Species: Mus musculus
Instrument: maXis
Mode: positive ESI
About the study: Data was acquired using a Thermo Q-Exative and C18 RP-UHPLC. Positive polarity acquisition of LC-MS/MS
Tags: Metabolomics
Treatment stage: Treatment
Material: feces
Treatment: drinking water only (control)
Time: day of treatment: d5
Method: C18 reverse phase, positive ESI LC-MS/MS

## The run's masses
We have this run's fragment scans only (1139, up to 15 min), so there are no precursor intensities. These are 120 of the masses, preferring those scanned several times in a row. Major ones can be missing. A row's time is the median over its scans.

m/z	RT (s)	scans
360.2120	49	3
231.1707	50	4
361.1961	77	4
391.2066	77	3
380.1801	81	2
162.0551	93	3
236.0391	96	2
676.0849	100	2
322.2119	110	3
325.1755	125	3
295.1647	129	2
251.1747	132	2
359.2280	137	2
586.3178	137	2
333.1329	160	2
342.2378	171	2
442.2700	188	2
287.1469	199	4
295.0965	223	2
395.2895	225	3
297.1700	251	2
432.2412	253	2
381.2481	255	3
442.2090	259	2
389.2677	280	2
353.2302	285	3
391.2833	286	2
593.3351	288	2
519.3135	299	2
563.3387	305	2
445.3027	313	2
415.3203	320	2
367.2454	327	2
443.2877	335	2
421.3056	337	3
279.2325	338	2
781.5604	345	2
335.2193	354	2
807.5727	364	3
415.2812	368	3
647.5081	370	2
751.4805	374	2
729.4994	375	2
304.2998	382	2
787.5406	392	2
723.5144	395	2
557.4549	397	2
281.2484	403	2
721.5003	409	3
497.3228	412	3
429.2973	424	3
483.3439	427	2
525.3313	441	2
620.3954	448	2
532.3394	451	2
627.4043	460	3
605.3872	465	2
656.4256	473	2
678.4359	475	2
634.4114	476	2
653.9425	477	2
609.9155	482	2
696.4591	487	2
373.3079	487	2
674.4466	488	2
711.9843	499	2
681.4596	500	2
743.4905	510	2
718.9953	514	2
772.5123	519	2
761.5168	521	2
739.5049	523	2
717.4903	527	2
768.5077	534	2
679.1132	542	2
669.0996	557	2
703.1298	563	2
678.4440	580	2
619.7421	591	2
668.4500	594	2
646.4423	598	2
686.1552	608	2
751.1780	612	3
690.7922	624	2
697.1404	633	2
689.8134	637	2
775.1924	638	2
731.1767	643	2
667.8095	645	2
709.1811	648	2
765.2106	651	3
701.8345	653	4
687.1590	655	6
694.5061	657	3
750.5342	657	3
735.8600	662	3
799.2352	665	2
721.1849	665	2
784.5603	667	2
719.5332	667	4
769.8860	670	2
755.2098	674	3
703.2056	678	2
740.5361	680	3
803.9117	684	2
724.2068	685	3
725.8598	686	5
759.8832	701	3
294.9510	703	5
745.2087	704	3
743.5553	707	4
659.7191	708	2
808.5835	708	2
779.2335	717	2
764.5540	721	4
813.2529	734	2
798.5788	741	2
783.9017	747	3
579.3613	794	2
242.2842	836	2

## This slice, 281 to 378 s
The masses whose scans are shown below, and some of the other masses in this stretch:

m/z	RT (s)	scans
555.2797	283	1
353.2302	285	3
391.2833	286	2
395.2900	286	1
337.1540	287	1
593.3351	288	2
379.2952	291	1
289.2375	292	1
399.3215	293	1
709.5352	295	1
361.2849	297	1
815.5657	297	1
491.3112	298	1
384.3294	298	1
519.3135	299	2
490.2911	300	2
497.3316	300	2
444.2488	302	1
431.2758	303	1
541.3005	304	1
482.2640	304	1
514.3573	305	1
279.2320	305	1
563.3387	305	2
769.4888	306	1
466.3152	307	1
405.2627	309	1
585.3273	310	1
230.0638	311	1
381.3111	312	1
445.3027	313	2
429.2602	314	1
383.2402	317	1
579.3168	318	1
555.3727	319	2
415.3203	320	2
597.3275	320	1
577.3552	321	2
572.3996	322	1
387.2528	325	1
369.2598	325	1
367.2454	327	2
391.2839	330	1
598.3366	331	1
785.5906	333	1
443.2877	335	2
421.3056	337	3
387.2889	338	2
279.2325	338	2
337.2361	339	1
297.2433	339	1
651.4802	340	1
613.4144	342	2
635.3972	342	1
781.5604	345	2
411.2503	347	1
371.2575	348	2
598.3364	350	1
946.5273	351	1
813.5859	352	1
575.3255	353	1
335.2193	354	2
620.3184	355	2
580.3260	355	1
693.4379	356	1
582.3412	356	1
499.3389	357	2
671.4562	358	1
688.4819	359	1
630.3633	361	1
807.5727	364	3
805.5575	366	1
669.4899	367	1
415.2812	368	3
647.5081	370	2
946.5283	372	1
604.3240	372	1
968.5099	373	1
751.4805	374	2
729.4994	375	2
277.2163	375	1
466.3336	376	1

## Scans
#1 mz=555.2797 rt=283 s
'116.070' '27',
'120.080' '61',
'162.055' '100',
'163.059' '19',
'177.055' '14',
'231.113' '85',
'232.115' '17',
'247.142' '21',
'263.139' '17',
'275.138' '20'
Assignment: Likely formula C29H38N4O7 ([M+H]+, ion C29H39N4O7+).
Peaks: 275.138 = C15H19N2O3+; 263.139 = C14H19N2O3+; 231.113 = C13H15N2O2+; 177.055 = C10H9O3+; 162.055 = C9H8NO2+; 120.080 = C8H10N+; 116.070 = C5H10NO2+
Possible structures for C29H38N4O7 [M+H]+ (probability): CC(C)CC(N)C(=O)NC(C(=O)NC(Cc1ccccc1)C(=O)N1CCCC1C(=O)O)C(O)c1ccc(O)cc1 (in silico) (14%); CC(C)CC(NC(=O)C(N)C(O)c1ccc(O)cc1)C(=O)NC(Cc1ccccc1)C(=O)N1CCCC1C(=O)O (in silico) (3%); something else (83%)

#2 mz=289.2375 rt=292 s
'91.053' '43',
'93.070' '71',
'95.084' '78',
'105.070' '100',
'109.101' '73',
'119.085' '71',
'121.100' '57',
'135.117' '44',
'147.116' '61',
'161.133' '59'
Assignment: Best ion formula, uncertain: C16H33O4+.
Peaks: 147.116 = C11H15+; 135.117 = C10H15+; 121.100 = C9H13+; 119.085 = C9H11+; 109.101 = C8H13+; 105.070 = C8H9+; 95.084 = C7H11+; 93.070 = C7H9+; 91.053 = C7H7+

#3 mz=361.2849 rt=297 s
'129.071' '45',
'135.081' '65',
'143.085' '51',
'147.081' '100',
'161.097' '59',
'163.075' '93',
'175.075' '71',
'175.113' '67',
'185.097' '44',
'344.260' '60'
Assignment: Composition C22H37N2O2+; not identified further.
Peaks: 344.260 = C22H34NO2+ (loss of NH3); 185.097 = C13H13O+; 175.113 = C12H15O+ (loss of C10H22N2O); 175.075 = C11H11O2+ (loss of C11H26N2); 163.075 = C10H11O2+ (loss of C12H26N2); 161.097 = C11H13O+; 147.081 = C10H11O+; 143.085 = C11H11+; 135.081 = C9H11O+; 129.071 = C10H9+

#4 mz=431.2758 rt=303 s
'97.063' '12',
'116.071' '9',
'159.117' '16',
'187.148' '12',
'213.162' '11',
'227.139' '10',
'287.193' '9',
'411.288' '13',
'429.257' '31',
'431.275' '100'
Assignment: Best ion formula, uncertain: C24H40NaO5+. This scan alone may not settle the call.
Peaks: 431.275 = C24H40NaO5+ (precursor); 227.139 = C14H20NaO+; 159.117 = C12H15+; 97.063 = C4H10NaO+

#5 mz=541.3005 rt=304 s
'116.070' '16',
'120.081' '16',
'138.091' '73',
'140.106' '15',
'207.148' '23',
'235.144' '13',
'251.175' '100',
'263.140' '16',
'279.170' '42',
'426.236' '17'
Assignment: Likely formula C29H40N4O6 ([M+H]+, ion C29H41N4O6+).
Peaks: 426.236 = C24H32N3O4+ (loss of C5H9NO2); 279.170 = C15H23N2O3+; 251.175 = C14H23N2O2+; 235.144 = C13H19N2O2+; 207.148 = C12H19N2O+; 140.106 = C8H14NO+; 138.091 = C8H12NO+; 120.081 = C8H10N+; 116.070 = C5H10NO2+

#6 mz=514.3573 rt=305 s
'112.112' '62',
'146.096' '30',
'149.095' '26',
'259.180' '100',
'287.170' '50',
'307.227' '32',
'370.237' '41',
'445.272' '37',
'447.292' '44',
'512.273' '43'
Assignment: Best ion formula, uncertain: C24H52NO10+. This ion alone may not settle the call.
Peaks: 447.292 = C23H43O8+; 149.095 = C10H13O+

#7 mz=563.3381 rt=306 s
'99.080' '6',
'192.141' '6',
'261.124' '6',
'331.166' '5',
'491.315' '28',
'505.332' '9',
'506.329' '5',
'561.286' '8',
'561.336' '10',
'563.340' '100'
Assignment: Best ion formula, uncertain: C27H48N4NaO7+. This scan alone may not settle the call.
Peaks: 331.166 = C16H24N2NaO4+; 99.080 = C6H11O+

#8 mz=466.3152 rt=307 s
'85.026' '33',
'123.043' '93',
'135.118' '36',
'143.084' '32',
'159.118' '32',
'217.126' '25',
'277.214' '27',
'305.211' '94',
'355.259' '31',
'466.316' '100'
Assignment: Best ion formula, uncertain: C26H44NO6+.
Peaks: 466.316 = C26H44NO6+ (precursor); 355.259 = C24H35O2+; 305.211 = C19H29O3+ (loss of C7H15NO3); 277.214 = C18H29O2+ (loss of C8H15NO4); 159.118 = C12H15+; 143.084 = C11H11+; 135.118 = C10H15+; 123.043 = C7H7O2+; 85.026 = C4H5O2+
Possible structures for C26H40O6 [M+NH4]+ (probability): CC(C=CC1=C(C)CCCC1(C)C)=CC=CC(C)=CCOC1OC(CO)C(O)C(O)C1O (15%); something else (85%)

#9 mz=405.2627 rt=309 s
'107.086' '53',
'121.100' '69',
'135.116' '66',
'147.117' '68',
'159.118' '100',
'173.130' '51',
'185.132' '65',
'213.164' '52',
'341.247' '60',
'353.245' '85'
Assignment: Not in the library, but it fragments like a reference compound (CC(CCC(=O)O)C1CCC2C3CC(=O)C4CC(=O)CCC4(C)C3CCC12C) offset by +15.9949 = +O. That gives C24H36O5 ([M+H]+). The scaffold is a hypothesis.
Peaks: 213.164 = C16H21+ (loss of C8H16O5); 185.132 = C14H17+; 173.130 = C13H17+; 159.118 = C12H15+; 147.117 = C11H15+; 135.116 = C10H15+; 121.100 = C9H13+; 107.086 = C8H11+

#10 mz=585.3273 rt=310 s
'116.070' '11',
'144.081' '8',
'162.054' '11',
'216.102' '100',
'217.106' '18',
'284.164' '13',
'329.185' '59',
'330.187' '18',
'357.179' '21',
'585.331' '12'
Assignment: Fragments with one fitting formula: 116.070 C5H10NO2+. No formula scored well. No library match.

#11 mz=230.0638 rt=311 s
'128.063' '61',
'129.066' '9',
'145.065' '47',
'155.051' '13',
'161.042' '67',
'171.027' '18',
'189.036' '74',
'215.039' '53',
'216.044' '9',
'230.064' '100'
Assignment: Composition C13H12NOS+; not identified further. This scan alone may not settle the call.
Peaks: 230.064 = C13H12NOS+ (precursor); 189.036 = C11H9OS+ (loss of C2H3N); 171.027 = C11H7S+ (loss of C2H5NO); 161.042 = C10H9S+ (loss of C3H3NO); 145.065 = C10H9O+ (loss of C3H3NS)

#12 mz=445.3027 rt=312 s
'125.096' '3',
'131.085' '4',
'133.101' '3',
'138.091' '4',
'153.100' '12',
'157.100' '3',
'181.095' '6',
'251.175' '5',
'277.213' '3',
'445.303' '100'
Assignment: Likely formula C24H42N2O4 ([M+Na]+, ion C24H42N2NaO4+). This ion alone may not settle the call.
Peaks: 445.303 = C24H42N2NaO4+ (precursor); 133.101 = C10H13+; 131.085 = C10H11+; 125.096 = C8H13O+

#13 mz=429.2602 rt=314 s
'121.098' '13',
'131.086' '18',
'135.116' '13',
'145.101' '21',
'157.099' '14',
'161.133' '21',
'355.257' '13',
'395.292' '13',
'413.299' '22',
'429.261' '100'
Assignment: Best ion formula, uncertain: C24H38NaO5+. This scan alone may not settle the call.
Peaks: 429.261 = C24H38NaO5+ (precursor); 355.257 = C22H36NaO2+ (loss of C2H2O3); 161.133 = C12H17+; 145.101 = C11H13+; 131.086 = C10H11+

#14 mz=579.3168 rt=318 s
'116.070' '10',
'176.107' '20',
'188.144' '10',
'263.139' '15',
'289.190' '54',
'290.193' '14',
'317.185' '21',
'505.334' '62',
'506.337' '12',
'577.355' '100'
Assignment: Best ion formula, uncertain: C32H43N4O6+.
Peaks: 289.190 = C17H25N2O2+; 263.139 = C14H19N2O3+; 188.144 = C13H18N+; 176.107 = C11H14NO+; 116.070 = C5H10NO2+

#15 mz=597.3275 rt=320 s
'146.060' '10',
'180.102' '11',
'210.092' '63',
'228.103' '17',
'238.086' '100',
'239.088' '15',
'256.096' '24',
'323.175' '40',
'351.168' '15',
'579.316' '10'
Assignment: Tentative formulas, best first: C32H45N4O7+, score 0.12. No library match.

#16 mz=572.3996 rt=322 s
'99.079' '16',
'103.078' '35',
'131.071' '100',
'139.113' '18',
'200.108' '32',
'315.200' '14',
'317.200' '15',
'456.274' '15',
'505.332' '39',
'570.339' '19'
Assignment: Best ion formula, uncertain: C40H50N3+. This ion alone may not settle the call. Some main peaks are unassigned, so the spectrum may be mixed.

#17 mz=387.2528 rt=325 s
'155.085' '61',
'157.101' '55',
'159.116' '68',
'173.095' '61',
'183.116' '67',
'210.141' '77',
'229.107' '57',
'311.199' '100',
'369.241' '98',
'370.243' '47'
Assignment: Best ion formula, uncertain: C24H35O4+.
Peaks: 369.241 = C24H33O3+ (loss of H2O); 311.199 = C21H27O2+ (loss of C3H8O2); 183.116 = C14H15+; 173.095 = C12H13O+; 159.116 = C12H15+; 157.101 = C12H13+; 155.085 = C12H11+

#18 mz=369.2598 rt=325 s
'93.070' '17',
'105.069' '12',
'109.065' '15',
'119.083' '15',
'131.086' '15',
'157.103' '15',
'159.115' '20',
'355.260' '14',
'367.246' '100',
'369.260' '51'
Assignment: Best ion formula, uncertain: C21H37O5+. This scan alone may not settle the call.

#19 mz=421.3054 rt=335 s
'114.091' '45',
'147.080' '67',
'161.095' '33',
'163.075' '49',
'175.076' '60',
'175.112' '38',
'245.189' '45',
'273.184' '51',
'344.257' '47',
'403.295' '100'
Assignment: Likely formula C24H40N2O4 ([M+H]+, ion C24H41N2O4+).
Peaks: 403.295 = C24H39N2O3+ (loss of H2O); 344.257 = C22H34NO2+ (loss of C2H7NO2); 273.184 = C18H25O2+ (loss of C6H16N2O2); 245.189 = C17H25O+ (loss of C7H16N2O3); 175.112 = C12H15O+; 175.076 = C11H11O2+; 163.075 = C10H11O2+; 161.095 = C11H13O+; 147.080 = C10H11O+; 114.091 = C6H12NO+

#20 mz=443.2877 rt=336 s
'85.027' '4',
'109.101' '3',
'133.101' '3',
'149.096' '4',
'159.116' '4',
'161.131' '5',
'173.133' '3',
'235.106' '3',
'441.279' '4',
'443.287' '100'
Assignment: Elutes with scan 19, and the two masses fit one molecule, C24H40N2O4, as [M+H]+ there and [M+Na]+ here. So this ion is probably C24H40N2NaO4+.
Peaks: 443.287 = C24H40N2NaO4+ (precursor); 173.133 = C13H17+; 159.116 = C12H15+; 149.096 = C10H13O+; 133.101 = C10H13+; 109.101 = C8H13+

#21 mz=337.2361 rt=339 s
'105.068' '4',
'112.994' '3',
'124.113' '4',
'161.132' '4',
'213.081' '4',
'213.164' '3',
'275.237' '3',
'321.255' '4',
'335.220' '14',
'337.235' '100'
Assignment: Best ion formula, uncertain: C20H33O4+.

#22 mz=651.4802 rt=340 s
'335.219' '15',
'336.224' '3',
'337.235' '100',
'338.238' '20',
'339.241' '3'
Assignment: Best ion formula, uncertain: C36H68NaO8+. This ion alone may not settle the call.

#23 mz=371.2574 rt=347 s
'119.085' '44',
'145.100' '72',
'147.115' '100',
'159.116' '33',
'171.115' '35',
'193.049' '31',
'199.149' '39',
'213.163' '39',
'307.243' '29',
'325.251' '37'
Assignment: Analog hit: 12-Ketolithocholic acid | CC(CCC(=O)O)C1CCC2C3CCC4CC(O)CCC4(C)C3CC(=O)C12C | [M+H-H2O]+ | delta -2.0157 | -H2. Ion formula C24H35O3+. The scaffold is a hypothesis.
Peaks: 325.251 = C23H33O+ (loss of CH2O2); 307.243 = C23H31+ (loss of CH2O2 + H2O); 213.163 = C16H21+ (loss of C8H14O3); 199.149 = C15H19+ (loss of C9H16O3); 171.115 = C13H15+; 159.116 = C12H15+; 147.115 = C11H15+; 145.100 = C11H13+; 119.085 = C9H11+

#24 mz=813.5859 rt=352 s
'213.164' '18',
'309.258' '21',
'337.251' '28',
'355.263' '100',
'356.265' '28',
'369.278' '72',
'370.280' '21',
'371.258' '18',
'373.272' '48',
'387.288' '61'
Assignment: Likely formula C49H80O9 ([M+H]+, ion C49H81O9+).
Peaks: 387.288 = C25H39O3+; 373.272 = C24H37O3+; 371.258 = C24H35O3+; 369.278 = C25H37O2+; 355.263 = C24H35O2+; 337.251 = C24H33O+; 309.258 = C23H33+; 213.164 = C16H21+
Possible structures for C49H80O9 [M+H]+ (probability): COC(=O)CCC(C)C1CCC2C3C(O)CC4CC(OC(=O)CCC(C)C5CCC6C7C(O)CC8CC(O)CCC8(C)C7CC(O)C56C)CCC4(C)C3CC(O)C12C (6%); CCCC(C)C1CCC2C3C(O)CC4(C(=O)OC5CCC6(C)C(C5)CC(O)C5C6CC(O)C6(C)C(C(C)CCC(=O)O)CCC56)CC(O)CCC4(C)C3CC(O)C12C (4%); something else (90%)

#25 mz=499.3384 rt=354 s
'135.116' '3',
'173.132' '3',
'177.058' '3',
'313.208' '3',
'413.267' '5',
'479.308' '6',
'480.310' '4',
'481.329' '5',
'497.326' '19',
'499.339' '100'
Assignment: Best ion formula, uncertain: C29H48NaO5+. This scan alone may not settle the call.

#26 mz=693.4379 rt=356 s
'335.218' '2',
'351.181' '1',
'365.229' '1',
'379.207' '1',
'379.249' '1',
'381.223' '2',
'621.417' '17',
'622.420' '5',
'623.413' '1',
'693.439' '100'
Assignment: Best ion formula, uncertain: C33H66NaO13+. This ion alone may not settle the call.

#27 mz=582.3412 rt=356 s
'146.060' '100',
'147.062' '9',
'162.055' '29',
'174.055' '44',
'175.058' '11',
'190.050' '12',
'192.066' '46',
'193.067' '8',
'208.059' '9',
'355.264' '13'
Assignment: Best ion formula, uncertain: C34H48NO7+. This scan alone may not settle the call.
Peaks: 355.264 = C24H35O2+; 208.059 = C10H10NO4+; 192.066 = C10H10NO3+; 190.050 = C10H8NO3+; 174.055 = C10H8NO2+; 162.055 = C9H8NO2+; 146.060 = C9H8NO+

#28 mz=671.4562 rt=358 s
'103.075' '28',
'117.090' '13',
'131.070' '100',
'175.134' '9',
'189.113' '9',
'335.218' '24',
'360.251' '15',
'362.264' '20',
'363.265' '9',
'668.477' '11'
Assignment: Best ion formula, uncertain: C33H67O13+. This scan alone may not settle the call.
Peaks: 335.218 = C20H31O4+; 189.113 = C9H17O4+; 175.134 = C9H19O3+; 131.070 = C6H11O3+; 117.090 = C6H13O2+; 103.075 = C5H11O2+
Possible structures for C33H66O13 [M+H]+ (probability): CC(O)COC(C)COC(C)COC(C)COC(C)COC(C)COC(C)COC(C)COC(C)COC(C)COCCC(=O)O (10%); something else (90%)

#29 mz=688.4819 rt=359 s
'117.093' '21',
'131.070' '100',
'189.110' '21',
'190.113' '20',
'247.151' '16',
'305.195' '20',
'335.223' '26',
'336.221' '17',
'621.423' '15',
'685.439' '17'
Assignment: Best ion formula, uncertain: C33H70NO13+. This ion alone may not settle the call.
Peaks: 621.423 = C32H61O11+; 335.223 = C20H31O4+; 305.195 = C15H29O6+; 247.151 = C12H23O5+; 189.110 = C9H17O4+; 131.070 = C6H11O3+; 117.093 = C6H13O2+

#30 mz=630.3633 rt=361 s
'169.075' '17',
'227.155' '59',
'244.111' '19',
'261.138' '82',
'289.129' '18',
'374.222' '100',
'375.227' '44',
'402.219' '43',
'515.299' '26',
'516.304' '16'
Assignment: No formula scored well. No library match.

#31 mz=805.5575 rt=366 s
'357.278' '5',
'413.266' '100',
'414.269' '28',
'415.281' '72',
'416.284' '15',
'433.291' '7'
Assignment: [M+Na]+ of C48H78O8; a weak lead is CC(CCC(=O)O)C1CCC2C3C(O)CC4CC(OC(=O)CCC(C)C5CCC6C7C(O)CC8CC(O)CCC8(C)C7CC(O)C56C)CCC4(C)C3CCC12C or something close to it. This ion alone may not settle the call.

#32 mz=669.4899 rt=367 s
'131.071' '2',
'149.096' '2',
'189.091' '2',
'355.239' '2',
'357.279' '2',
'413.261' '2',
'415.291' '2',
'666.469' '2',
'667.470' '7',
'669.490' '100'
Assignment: Best ion formula, uncertain: C36H70NaO9+. This ion alone may not settle the call.

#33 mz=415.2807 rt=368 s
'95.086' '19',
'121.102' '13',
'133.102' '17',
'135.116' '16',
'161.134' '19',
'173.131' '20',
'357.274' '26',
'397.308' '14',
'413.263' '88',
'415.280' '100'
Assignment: Best ion formula, uncertain: C24H40NaO4+.
Peaks: 415.280 = C24H40NaO4+ (precursor); 357.274 = C22H38NaO2+ (loss of C2H2O2); 161.134 = C12H17+; 135.116 = C10H15+; 133.102 = C10H13+; 121.102 = C9H13+; 95.086 = C7H11+
Possible structures for C24H40O4 [M+Na]+ (probability): Deoxycholic acid, CC(CCC(=O)O)C1CCC2C3CCC4CC(O)CCC4(C)C3CC(O)C12C (7%); ChenoDeoxyCholic acid, CC(CCC(=O)O)C1CCC2C3C(O)CC4CC(O)CCC4(C)C3CCC12C (4%); something else (89%)

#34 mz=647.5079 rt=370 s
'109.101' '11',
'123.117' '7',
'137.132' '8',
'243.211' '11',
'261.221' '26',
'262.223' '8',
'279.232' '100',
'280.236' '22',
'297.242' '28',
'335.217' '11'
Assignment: Best ion formula, uncertain: C36H71O9+.
Peaks: 335.217 = C20H31O4+; 297.242 = C18H33O3+; 279.232 = C18H31O2+; 261.221 = C18H29O+; 243.211 = C18H27+; 137.132 = C10H17+; 123.117 = C9H15+; 109.101 = C8H13+

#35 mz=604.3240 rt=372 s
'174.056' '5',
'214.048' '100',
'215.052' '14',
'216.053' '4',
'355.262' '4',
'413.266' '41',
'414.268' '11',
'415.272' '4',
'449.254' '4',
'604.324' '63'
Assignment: Best ion formula, uncertain: C34H47NNaO7+.
Peaks: 604.324 = C34H47NNaO7+ (precursor); 174.056 = C10H8NO2+
Possible structures for C34H47NO7 [M+Na]+ (probability): CC(CCC(=O)O)C1CCC2C3C(O)CC4CC(OC(=O)CC5C(=O)Nc6ccccc65)CCC4(C)C3CC(O)C12C (in silico) (23%); something else (77%)

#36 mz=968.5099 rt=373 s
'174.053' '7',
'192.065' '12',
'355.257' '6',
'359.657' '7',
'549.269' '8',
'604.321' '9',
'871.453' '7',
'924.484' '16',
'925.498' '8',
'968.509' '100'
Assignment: Neutral losses: HNCO to 925.498. No formula scored well. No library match.

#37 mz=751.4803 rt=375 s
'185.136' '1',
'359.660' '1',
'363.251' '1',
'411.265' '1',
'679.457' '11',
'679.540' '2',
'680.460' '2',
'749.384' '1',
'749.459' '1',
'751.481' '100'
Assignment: Best ion formula, uncertain: C36H72NaO14+. This ion alone may not settle the call.

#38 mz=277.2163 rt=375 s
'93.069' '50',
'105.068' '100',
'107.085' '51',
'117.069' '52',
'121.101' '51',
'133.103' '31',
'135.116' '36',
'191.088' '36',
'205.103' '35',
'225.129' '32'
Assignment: Composition C18H29O2+; not identified further.
Peaks: 135.116 = C10H15+ (loss of C8H14O2); 133.103 = C10H13+ (loss of C8H16O2); 121.101 = C9H13+ (loss of C9H16O2); 117.069 = C9H9+ (loss of C9H20O2); 107.085 = C8H11+ (loss of C10H18O2); 105.068 = C8H9+ (loss of C10H20O2); 93.069 = C7H9+ (loss of C11H20O2)

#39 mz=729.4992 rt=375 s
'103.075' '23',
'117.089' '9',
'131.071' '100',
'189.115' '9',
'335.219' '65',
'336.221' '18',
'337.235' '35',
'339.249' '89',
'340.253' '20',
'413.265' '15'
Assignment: Best ion formula, uncertain: C36H73O14+.
Peaks: 339.249 = C20H35O4+; 337.235 = C20H33O4+; 335.219 = C20H31O4+; 131.071 = C6H11O3+; 117.089 = C6H13O2+; 103.075 = C5H11O2+
Possible structures for C36H72O14 [M+H]+ (probability): CC(O)COC(C)COC(C)COC(C)COC(C)COC(C)COC(C)COC(C)COC(C)COC(C)COC(C)COCCC(=O)O (17%); CC(O)COC(C)COC(C)COC(C)COC(C)COC(C)COC(C)COC(C)COC(C)COC(C)COC(C)COC(C)C(=O)O (in silico) (11%); something else (72%)

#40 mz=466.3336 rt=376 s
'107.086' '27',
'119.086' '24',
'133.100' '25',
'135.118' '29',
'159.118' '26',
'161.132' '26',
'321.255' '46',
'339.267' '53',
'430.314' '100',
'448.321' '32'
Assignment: Best ion formula, uncertain: C27H48NO3S+.
Peaks: 448.321 = C27H46NO2S+ (loss of H2O); 430.314 = C27H44NOS+ (loss of 2 H2O); 339.267 = C24H35O+; 321.255 = C24H33+; 161.132 = C12H17+; 159.118 = C12H15+; 135.118 = C10H15+; 133.100 = C10H13+; 119.086 = C9H11+; 107.086 = C8H11+
Possible structures for C27H47NO3S [M+H]+ (probability): CSCCNC(=O)CCC(C)C1CCC2C3CCC4CC(O)CCC4(C)C3CC(O)C12C (20%); CSCCNC(=O)CCC(C)C1CCC2C3C(O)CC4CC(O)CCC4(C)C3CCC12C (6%); something else (74%)

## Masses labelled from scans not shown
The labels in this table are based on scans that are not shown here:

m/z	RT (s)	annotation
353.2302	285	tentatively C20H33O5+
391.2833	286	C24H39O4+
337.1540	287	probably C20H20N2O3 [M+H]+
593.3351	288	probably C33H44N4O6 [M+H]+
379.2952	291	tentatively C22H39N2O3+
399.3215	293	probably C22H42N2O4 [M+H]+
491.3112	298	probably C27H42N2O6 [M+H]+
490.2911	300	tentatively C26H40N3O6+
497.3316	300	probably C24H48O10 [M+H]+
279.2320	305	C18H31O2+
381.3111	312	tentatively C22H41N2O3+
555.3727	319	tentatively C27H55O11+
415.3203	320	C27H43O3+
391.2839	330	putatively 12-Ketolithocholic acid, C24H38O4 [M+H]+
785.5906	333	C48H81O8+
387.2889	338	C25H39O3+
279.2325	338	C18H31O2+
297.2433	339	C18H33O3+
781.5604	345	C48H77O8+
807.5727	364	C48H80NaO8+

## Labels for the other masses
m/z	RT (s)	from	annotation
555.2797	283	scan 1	probably C29H38N4O7 [M+H]+
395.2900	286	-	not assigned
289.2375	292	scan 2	tentatively C16H33O4+
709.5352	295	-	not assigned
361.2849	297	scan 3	C22H37N2O2+
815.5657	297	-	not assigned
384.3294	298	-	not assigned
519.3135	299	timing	probably [M+Na]+ of the molecule that gives 497.3316 (C24H48O10)
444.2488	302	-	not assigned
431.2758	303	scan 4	tentatively C24H40NaO5+
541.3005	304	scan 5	probably C29H40N4O6 [M+H]+
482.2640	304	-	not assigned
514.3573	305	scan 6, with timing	probably [M+NH4]+ of the molecule that gives 497.3316 (C24H48O10)
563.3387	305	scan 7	tentatively C27H48N4NaO7+
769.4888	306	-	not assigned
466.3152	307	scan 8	tentatively C26H44NO6+
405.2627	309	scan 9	probably C24H36O5 [M+H]+
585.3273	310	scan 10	not assigned
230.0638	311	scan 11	probably C13H12NOS+
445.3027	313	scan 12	probably C24H42N2O4 [M+Na]+
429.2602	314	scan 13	tentatively C24H38NaO5+
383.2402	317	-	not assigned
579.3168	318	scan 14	tentatively C32H43N4O6+
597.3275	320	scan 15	not assigned
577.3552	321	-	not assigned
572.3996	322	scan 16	tentatively C40H50N3+ (the spectrum may be mixed)
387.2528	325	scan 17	tentatively C24H35O4+
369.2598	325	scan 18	tentatively C21H37O5+
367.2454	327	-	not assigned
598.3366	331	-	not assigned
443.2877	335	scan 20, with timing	probably [M+Na]+ of the molecule that gives 421.3056 (C24H40N2O4)
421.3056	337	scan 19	probably C24H40N2O4 [M+H]+
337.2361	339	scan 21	tentatively C20H33O4+
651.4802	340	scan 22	tentatively C36H68NaO8+
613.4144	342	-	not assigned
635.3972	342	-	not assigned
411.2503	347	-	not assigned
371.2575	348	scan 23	C24H35O3+
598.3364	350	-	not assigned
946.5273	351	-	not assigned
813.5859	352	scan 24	probably C49H80O9 [M+H]+
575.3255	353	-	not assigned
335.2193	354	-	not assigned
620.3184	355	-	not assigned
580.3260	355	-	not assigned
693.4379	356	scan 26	tentatively C33H66NaO13+
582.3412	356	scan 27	tentatively C34H48NO7+
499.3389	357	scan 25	tentatively C29H48NaO5+
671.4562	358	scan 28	tentatively C33H67O13+
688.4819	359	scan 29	tentatively C33H70NO13+
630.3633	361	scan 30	not assigned
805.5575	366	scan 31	tentatively CC(CCC(=O)O)C1CCC2C3C(O)CC4CC(OC(=O)CCC(C)C5CCC6C7C(O)CC8CC(O)CCC8(C)C7CC(O)C56C)CCC4(C)C3CCC12C or an isomer, C48H78O8 [M+Na]+
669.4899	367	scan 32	tentatively C36H70NaO9+
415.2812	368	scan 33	tentatively C24H40NaO4+
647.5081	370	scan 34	tentatively C36H71O9+
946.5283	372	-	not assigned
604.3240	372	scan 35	tentatively C34H47NNaO7+
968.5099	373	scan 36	not assigned
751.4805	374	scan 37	tentatively C36H72NaO14+
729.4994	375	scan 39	tentatively C36H73O14+
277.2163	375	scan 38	C18H29O2+
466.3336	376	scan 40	tentatively C27H48NO3S+

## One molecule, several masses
- At 300 s, 3 masses probably come from one molecule, C24H48O10: 497.3316 [M+H]+, 519.3135 [M+Na]+ and 514.3573 [M+NH4]+.
- At 337 s, 2 masses probably come from one molecule, C24H40N2O4: 421.3056 [M+H]+ and 443.2877 [M+Na]+.